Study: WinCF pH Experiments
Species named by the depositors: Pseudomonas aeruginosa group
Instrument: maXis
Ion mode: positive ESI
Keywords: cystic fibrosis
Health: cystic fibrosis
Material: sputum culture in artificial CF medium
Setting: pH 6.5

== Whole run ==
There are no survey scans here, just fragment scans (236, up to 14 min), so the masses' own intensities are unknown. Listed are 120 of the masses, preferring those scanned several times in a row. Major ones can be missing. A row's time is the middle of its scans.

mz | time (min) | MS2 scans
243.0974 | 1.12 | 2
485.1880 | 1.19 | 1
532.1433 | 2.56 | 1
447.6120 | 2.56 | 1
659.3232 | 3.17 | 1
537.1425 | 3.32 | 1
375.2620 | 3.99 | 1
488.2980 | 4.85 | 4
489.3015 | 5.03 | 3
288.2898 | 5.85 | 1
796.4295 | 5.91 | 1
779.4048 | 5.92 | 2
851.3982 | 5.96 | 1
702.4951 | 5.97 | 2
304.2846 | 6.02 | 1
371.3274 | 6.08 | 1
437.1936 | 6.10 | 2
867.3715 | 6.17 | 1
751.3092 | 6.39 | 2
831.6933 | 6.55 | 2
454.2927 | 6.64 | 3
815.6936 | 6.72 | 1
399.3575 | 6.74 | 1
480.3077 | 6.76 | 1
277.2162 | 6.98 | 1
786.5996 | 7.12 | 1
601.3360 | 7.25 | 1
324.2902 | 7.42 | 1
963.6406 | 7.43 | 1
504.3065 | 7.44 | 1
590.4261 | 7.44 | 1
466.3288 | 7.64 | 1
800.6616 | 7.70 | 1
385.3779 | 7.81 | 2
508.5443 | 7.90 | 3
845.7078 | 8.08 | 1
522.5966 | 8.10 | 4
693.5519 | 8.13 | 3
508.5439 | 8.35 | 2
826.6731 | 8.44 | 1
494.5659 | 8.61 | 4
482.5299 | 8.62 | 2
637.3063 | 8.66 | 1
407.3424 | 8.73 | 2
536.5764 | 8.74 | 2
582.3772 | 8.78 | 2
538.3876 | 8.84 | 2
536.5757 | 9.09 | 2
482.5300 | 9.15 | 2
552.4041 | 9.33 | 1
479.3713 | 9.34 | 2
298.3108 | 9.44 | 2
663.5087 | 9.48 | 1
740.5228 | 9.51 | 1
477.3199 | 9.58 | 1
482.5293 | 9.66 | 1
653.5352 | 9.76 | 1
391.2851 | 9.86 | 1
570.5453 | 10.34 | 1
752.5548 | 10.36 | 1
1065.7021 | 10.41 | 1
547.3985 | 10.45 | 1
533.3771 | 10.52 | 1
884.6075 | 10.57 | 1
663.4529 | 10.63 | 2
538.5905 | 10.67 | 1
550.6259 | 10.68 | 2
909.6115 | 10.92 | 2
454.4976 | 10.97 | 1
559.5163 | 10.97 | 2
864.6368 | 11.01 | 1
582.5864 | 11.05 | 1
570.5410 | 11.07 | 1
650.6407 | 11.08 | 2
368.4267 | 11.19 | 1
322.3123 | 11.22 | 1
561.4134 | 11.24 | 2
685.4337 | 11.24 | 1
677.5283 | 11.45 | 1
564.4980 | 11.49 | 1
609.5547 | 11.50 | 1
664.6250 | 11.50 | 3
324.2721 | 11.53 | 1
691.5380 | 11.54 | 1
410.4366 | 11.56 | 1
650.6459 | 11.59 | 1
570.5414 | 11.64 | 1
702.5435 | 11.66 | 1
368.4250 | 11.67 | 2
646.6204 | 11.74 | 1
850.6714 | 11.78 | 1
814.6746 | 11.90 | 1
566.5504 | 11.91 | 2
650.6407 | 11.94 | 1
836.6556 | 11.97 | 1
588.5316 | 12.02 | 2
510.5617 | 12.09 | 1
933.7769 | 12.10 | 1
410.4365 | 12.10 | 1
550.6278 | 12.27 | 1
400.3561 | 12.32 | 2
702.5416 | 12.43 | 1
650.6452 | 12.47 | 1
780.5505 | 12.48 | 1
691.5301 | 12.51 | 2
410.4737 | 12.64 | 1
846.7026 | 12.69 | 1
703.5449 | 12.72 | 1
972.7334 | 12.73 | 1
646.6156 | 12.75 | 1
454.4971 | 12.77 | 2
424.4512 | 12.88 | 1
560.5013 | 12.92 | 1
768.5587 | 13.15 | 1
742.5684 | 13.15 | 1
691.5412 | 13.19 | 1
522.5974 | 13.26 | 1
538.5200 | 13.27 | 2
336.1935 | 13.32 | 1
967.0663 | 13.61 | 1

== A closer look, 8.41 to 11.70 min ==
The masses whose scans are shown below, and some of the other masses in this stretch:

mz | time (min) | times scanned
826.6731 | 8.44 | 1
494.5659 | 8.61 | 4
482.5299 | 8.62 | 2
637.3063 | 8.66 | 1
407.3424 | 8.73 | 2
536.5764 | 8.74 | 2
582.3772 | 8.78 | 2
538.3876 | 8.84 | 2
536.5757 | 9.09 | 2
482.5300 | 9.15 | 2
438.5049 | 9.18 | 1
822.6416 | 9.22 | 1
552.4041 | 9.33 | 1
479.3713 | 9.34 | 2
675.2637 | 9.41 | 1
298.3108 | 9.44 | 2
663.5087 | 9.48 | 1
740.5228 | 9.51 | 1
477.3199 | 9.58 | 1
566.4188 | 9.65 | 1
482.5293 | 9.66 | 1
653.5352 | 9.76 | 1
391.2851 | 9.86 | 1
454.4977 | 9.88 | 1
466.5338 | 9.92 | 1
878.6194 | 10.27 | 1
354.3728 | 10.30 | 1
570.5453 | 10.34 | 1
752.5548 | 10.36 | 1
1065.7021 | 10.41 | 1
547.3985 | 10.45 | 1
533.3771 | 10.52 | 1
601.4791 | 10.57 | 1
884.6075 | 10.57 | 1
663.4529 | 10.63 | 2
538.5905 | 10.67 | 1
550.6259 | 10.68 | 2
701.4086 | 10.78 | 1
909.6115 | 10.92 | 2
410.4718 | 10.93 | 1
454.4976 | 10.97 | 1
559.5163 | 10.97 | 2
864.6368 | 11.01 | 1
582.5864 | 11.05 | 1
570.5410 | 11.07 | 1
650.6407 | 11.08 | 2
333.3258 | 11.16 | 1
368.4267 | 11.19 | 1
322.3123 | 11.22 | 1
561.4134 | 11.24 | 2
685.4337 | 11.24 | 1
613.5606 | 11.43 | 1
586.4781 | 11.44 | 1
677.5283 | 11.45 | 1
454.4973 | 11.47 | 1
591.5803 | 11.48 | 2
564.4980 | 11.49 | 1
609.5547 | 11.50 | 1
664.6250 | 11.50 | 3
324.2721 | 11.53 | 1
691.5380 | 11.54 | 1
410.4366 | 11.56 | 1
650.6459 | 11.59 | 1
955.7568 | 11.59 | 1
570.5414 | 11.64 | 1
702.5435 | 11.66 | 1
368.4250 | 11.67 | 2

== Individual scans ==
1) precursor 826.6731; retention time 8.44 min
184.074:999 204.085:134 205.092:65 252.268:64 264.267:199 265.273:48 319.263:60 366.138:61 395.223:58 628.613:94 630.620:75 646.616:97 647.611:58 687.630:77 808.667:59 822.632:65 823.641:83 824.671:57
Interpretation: ether phosphatidylcholine; PC O-40:3; C48H92NO7P; [M+H]+. Sum composition; the individual chains are not resolved.
Fragment ions: 184.074 C5H15NO4P+; 252.268 C17H34N+; 264.267 C18H34N+; 319.263 C21H35O2+; 630.620 C42H80NO2+ loss of C6H13O5P; 687.630 C45H83O4+ loss of C3H10NO3P

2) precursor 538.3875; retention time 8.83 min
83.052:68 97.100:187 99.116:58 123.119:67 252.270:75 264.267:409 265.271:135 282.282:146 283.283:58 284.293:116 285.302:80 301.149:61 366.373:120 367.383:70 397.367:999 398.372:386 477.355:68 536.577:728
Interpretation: Lipid: LPE 22:0 (C27H56NO7P, [M+H]+). The spectrum gives chain length, not branching or attachment site.
Fragment ions: 99.116 C7H15+; 264.267 C18H34N+; 284.293 C18H38NO+; 366.373 C24H48NO+ loss of C3H9O6P; 397.367 C25H49O3+ loss of C2H8NO4P

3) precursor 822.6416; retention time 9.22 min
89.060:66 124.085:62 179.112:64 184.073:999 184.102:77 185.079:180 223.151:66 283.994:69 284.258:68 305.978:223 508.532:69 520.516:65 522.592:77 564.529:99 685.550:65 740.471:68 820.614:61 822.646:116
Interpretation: Level 3: PC O-40:5 | C48H88NO7P | [M+H]+.
Fragment ions: 184.073 C5H15NO4P+; 284.258 C17H34NO2+; 685.550 C40H78O6P+ loss of C8H11NO

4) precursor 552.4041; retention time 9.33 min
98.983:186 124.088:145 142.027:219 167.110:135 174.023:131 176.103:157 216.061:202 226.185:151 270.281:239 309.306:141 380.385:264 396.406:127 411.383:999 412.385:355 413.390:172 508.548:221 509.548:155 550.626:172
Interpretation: Lipid: LPE 23:0 (C28H58NO7P, [M+H]+). The spectrum gives chain length, not branching or attachment site.
Fragment ions: 98.983 H4O4P+; 142.027 C2H9NO4P+; 270.281 C17H36NO+; 411.383 C26H51O3+ loss of C2H8NO4P

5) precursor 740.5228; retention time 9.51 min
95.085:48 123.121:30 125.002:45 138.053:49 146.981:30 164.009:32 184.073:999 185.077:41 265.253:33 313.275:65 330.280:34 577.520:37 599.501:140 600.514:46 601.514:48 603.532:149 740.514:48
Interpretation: Ion formula C41H75NO8P+; adduct and structure open. (p = 0.95). Likely class: Glycerophospholipids.
Fragment ions: 95.085 C7H11+; 184.073 C5H15NO4P+; 313.275 C19H37O3+; 599.501 C39H67O4+ loss of C2H8NO4P; 600.514 C35H71NO4P+ loss of C6H4O4; 601.514 C39H69O4+ loss of C2H6NO4P; 603.532 C39H71O4+ loss of C2H4NO4P; 740.514 precursor

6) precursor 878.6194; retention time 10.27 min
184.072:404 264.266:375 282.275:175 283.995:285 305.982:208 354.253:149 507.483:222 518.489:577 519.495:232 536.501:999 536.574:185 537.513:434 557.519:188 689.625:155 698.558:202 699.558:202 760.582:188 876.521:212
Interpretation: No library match. No formula scored well. Mass differences fit C6H12O6 to 698.558.

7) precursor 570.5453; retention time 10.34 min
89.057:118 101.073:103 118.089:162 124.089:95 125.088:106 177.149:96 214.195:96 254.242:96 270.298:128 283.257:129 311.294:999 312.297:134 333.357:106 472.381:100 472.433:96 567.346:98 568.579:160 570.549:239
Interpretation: Ion formula probably C35H72NO4+.

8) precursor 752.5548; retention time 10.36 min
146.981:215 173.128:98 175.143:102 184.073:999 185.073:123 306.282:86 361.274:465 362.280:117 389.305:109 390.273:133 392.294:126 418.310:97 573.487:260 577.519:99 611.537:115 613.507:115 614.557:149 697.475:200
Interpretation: Ion formula probably C43H79NO7P+. (p = 0.86). Likely class: Glycerophospholipids. This scan alone may not settle the call.
Fragment ions: 184.073 C5H15NO4P+; 361.274 C23H37O3+; 389.305 C25H41O3+; 418.310 C22H45NO4P+; 573.487 C37H65O4+ loss of C6H14NO3P; 577.519 C37H69O4+ loss of C6H10NO3P; 611.537 C41H71O3+ loss of C2H8NO4P

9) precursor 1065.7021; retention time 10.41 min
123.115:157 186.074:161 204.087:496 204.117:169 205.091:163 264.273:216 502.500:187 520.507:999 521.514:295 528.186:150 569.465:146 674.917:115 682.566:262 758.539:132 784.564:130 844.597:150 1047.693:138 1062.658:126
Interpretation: Ion formula probably C54H101N2O18+. Much of the strong signal is not assigned to this ion.

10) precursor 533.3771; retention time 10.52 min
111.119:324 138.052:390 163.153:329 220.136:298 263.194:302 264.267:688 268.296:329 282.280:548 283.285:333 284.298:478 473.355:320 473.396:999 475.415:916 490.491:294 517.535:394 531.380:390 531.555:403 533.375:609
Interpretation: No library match. No formula scored well. Mass differences fit C2H4O2 to 473.355.

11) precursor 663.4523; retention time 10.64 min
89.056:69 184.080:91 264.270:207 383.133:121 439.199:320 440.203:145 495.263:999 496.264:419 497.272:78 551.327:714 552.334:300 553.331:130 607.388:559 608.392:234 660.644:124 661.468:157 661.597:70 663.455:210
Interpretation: [M+H]+ of C42H63O4P, probably Tris(2,4-di-tert-butylphenyl)phosphate, CC(C)(C)c1ccc(OP(=O)(Oc2ccc(C(C)(C)C)cc2C(C)(C)C)Oc2ccc(C(C)(C)C)cc2C(C)(C)C)c(C(C)(C)C)c1. (p = 0.80). Likely class: Organic phosphoric acids and derivatives.
Structure candidates for C42H63O4P [M+H]+, most likely first: Tris(2,4-di-tert-butylphenyl)phosphate, CC(C)(C)c1ccc(OP(=O)(Oc2ccc(C(C)(C)C)cc2C(C)(C)C)Oc2ccc(C(C)(C)C)cc2C(C)(C)C)c(C(C)(C)C)c1 0.80; something else 0.20
Fragment ions: 495.263 C30H40O4P+ loss of C12H24; 551.327 C34H48O4P+ loss of C8H16; 607.388 C38H56O4P+ loss of C4H8; 663.455 precursor

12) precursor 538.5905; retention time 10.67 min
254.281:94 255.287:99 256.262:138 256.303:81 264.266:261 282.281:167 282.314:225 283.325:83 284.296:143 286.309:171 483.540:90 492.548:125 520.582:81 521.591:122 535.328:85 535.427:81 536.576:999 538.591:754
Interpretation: Ion formula probably C36H76NO+. This scan alone may not settle the call.

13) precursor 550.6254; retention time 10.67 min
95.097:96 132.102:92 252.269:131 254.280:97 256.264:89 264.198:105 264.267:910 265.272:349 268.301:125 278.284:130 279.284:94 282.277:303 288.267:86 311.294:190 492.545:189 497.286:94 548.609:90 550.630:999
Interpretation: Ion formula probably C38H80N+. This scan alone may not settle the call.

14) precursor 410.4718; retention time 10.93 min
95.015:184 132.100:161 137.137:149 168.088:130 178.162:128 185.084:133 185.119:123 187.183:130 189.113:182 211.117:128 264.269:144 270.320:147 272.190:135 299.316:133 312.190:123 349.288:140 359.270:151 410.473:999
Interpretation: Ion formula probably C28H60N+. Much of the strong signal is not assigned to this ion.

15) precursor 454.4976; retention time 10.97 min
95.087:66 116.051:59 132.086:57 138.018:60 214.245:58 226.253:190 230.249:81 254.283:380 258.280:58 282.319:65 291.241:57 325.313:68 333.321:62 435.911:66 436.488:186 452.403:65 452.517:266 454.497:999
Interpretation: Ion formula probably C30H64NO+.

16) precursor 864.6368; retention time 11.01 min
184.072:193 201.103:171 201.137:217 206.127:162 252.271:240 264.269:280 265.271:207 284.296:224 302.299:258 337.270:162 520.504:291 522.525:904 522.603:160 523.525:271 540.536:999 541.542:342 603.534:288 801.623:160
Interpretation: A weak lead: Hex2Cer 34:0;O2, C46H89NO13, [M+H]+.

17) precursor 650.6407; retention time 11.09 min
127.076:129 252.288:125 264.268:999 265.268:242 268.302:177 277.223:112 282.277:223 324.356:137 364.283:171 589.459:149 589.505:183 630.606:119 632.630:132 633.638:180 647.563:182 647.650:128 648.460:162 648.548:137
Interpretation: ceramide; Cer 18:1;O2/24:0; C42H83NO3; [M+H]+. Double-bond positions are not determined.
Fragment ions: 264.268 C18H34N+; 282.277 C18H36NO+; 632.630 C42H82NO2+ loss of H2O

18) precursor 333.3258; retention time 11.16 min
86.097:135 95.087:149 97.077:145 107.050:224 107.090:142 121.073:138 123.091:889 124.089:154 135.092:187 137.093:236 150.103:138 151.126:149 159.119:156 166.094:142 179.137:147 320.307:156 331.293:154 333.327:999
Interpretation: Ion formula probably C22H41N2+. Much of the strong signal is not assigned to this ion.

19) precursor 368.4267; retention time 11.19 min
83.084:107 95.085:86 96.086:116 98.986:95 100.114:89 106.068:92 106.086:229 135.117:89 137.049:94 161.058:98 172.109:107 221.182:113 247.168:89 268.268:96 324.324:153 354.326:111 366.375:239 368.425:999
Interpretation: Ion formula probably C25H54N+. This scan alone may not settle the call.

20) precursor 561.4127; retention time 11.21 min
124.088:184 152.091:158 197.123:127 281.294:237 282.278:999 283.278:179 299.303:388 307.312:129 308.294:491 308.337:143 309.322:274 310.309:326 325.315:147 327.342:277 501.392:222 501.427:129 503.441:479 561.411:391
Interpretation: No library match. No formula scored well. Mass differences fit C2H4O2 to 501.392.

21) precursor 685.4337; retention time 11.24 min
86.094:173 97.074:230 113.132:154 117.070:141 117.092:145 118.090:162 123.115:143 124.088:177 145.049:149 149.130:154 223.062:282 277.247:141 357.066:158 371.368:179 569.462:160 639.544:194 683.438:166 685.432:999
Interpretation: Ion formula probably C42H63NaO4P+. Another ion of the same compound would help confirm this.

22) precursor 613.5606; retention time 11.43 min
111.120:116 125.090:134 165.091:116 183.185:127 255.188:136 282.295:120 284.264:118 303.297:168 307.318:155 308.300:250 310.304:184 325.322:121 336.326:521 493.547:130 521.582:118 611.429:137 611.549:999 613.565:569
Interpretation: Ion formula probably C38H74N2NaO2+. Another ion of the same compound would help confirm this.

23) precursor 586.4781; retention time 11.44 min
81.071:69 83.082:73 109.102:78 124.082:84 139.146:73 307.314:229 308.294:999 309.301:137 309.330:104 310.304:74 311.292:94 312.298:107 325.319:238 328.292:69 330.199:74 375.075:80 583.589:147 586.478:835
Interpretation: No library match. No formula scored well. Fragments with one fitting formula: 81.071 C6H9+.

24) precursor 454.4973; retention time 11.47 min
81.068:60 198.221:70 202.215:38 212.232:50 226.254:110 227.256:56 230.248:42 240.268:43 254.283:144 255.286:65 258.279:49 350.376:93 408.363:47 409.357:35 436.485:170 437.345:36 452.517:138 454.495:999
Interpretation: Ion formula probably C30H64NO+.

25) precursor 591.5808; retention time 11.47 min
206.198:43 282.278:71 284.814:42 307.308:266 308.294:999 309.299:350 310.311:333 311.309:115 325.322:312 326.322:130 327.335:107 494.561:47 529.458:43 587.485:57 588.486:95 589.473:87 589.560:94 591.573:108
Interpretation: [M+H]+ of C38H74N2O2; a weak lead is N-[2-[[(Z)-octadec-9-enoyl]amino]ethyl]octadecanamide, CCCCCCCCC=CCCCCCCCC(=O)NCCNC(=O)CCCCCCCCCCCCCCCCC or something close to it. This scan alone may not settle the call. (p = 0.69).
Fragment ions: 282.278 C18H36NO+; 308.294 C20H38NO+; 310.311 C20H40NO+; 325.322 C20H41N2O+; 327.335 C20H43N2O+

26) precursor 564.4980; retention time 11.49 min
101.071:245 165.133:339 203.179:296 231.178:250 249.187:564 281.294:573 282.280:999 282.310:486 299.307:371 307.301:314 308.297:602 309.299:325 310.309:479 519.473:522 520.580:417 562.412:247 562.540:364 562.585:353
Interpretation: Ion formula probably C35H66NO4+.

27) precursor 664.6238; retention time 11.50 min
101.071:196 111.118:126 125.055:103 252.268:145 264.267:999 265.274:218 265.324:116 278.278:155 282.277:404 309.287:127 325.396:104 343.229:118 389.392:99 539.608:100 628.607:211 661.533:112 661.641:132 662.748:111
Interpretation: Likely the lipid Cer 42:2;O3 (C42H81NO4, [M+H]+).

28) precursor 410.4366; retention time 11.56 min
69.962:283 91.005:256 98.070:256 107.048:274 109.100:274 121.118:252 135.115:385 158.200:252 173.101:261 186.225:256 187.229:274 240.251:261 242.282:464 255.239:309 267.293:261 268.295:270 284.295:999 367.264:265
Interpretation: Ion formula probably C27H56NO+.

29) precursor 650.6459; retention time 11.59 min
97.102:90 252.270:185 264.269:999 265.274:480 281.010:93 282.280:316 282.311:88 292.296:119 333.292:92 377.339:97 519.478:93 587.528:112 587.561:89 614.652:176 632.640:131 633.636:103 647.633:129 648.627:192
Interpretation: Fragments are those of a ceramide. Mass fits Cer 18:1;O2/24:0, C42H83NO3, as [M+H]+.
Fragment ions: 97.102 C7H13+; 252.270 C17H34N+; 264.269 C18H34N+; 282.280 C18H36NO+

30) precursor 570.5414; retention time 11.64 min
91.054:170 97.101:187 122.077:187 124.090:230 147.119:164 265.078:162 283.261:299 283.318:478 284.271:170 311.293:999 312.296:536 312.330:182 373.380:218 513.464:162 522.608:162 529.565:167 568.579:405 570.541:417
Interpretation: Ion formula probably C35H72NO4+. This scan alone may not settle the call. Much of the strong signal is not assigned to this ion.

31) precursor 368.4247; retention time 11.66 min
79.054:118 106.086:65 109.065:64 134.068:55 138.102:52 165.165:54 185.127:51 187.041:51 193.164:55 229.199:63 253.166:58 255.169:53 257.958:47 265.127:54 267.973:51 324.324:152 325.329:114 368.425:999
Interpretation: Ion formula probably C25H54N+.

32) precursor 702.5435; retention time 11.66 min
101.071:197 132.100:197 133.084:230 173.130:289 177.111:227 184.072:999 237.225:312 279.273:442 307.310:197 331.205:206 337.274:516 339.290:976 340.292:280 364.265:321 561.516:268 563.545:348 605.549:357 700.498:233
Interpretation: Ion formula probably C39H77NO7P+.

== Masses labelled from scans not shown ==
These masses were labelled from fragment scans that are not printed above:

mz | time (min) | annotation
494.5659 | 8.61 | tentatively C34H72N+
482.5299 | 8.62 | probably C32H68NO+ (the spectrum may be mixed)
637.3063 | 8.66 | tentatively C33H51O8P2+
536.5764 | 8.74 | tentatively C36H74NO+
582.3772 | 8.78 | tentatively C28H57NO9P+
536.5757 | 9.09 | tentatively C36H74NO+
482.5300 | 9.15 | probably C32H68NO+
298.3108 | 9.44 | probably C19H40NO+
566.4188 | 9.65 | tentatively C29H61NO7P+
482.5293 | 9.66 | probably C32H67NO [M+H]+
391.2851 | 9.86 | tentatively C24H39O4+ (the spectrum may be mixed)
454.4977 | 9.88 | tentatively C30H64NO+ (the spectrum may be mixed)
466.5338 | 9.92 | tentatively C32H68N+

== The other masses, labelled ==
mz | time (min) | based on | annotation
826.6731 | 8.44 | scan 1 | PC O-40:3, C48H92NO7P [M+H]+
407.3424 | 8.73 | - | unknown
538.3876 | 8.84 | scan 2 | LPE 22:0, C27H56NO7P [M+H]+
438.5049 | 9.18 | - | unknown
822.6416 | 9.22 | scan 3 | PC O-40:5, C48H88NO7P [M+H]+
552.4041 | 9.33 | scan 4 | LPE 23:0, C28H58NO7P [M+H]+
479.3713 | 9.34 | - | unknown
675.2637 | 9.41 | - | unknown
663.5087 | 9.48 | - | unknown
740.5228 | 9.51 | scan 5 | C41H75NO8P+
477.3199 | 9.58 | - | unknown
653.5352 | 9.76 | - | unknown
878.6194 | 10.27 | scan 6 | unknown
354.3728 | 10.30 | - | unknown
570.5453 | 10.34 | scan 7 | tentatively C35H72NO4+
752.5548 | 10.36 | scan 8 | tentatively C43H79NO7P+
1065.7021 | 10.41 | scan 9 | tentatively C54H101N2O18+ (the spectrum may be mixed)
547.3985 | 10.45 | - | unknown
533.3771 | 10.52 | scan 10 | unknown
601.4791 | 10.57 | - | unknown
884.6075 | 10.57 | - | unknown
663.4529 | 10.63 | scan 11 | likely Tris(2,4-di-tert-butylphenyl)phosphate, C42H63O4P [M+H]+, usually a lab contaminant
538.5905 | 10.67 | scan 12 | tentatively C36H76NO+
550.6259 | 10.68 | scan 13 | tentatively C38H80N+
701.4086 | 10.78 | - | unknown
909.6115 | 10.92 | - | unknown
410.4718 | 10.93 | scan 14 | tentatively C28H60N+ (the spectrum may be mixed)
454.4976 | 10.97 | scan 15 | tentatively C30H64NO+
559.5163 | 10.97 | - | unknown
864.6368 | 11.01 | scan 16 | tentatively Hex2Cer 34:0;O2, C46H89NO13 [M+H]+
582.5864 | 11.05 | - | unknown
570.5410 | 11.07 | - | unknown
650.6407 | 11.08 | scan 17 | Cer 18:1;O2/24:0, C42H83NO3 [M+H]+
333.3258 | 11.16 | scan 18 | tentatively C22H41N2+ (the spectrum may be mixed)
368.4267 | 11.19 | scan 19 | tentatively C25H54N+
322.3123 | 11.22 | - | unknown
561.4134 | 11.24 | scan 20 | unknown
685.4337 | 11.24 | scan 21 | tentatively C42H63NaO4P+
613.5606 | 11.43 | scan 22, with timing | probably [M+Na]+ of the molecule that gives 591.5803 (C38H74N2O2), usually a lab contaminant
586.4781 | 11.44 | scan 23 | unknown
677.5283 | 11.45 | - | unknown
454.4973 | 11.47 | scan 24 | tentatively C30H64NO+
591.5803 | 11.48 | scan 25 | tentatively N-[2-[[(Z)-octadec-9-enoyl]amino]ethyl]octadecanamide or an isomer, C38H74N2O2 [M+H]+, usually a lab contaminant
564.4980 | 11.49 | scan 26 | tentatively C35H66NO4+
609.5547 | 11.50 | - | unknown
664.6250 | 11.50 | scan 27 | likely Cer 42:2;O3, C42H81NO4 [M+H]+
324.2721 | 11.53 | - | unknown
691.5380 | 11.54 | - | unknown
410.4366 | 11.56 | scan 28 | tentatively C27H56NO+
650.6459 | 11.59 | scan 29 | Cer 18:1;O2/24:0, C42H83NO3 [M+H]+
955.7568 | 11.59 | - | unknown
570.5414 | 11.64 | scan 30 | tentatively C35H72NO4+ (the spectrum may be mixed)
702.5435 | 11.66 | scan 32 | tentatively C39H77NO7P+
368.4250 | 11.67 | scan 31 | tentatively C25H54N+

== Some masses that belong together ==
- At 11.48 min, 2 masses probably come from one molecule, tentatively N-[2-[[(Z)-octadec-9-enoyl]amino]ethyl]octadecanamide or an isomer (C38H74N2O2), usually a lab contaminant: 591.5803 [M+H]+ and 613.5606 [M+Na]+.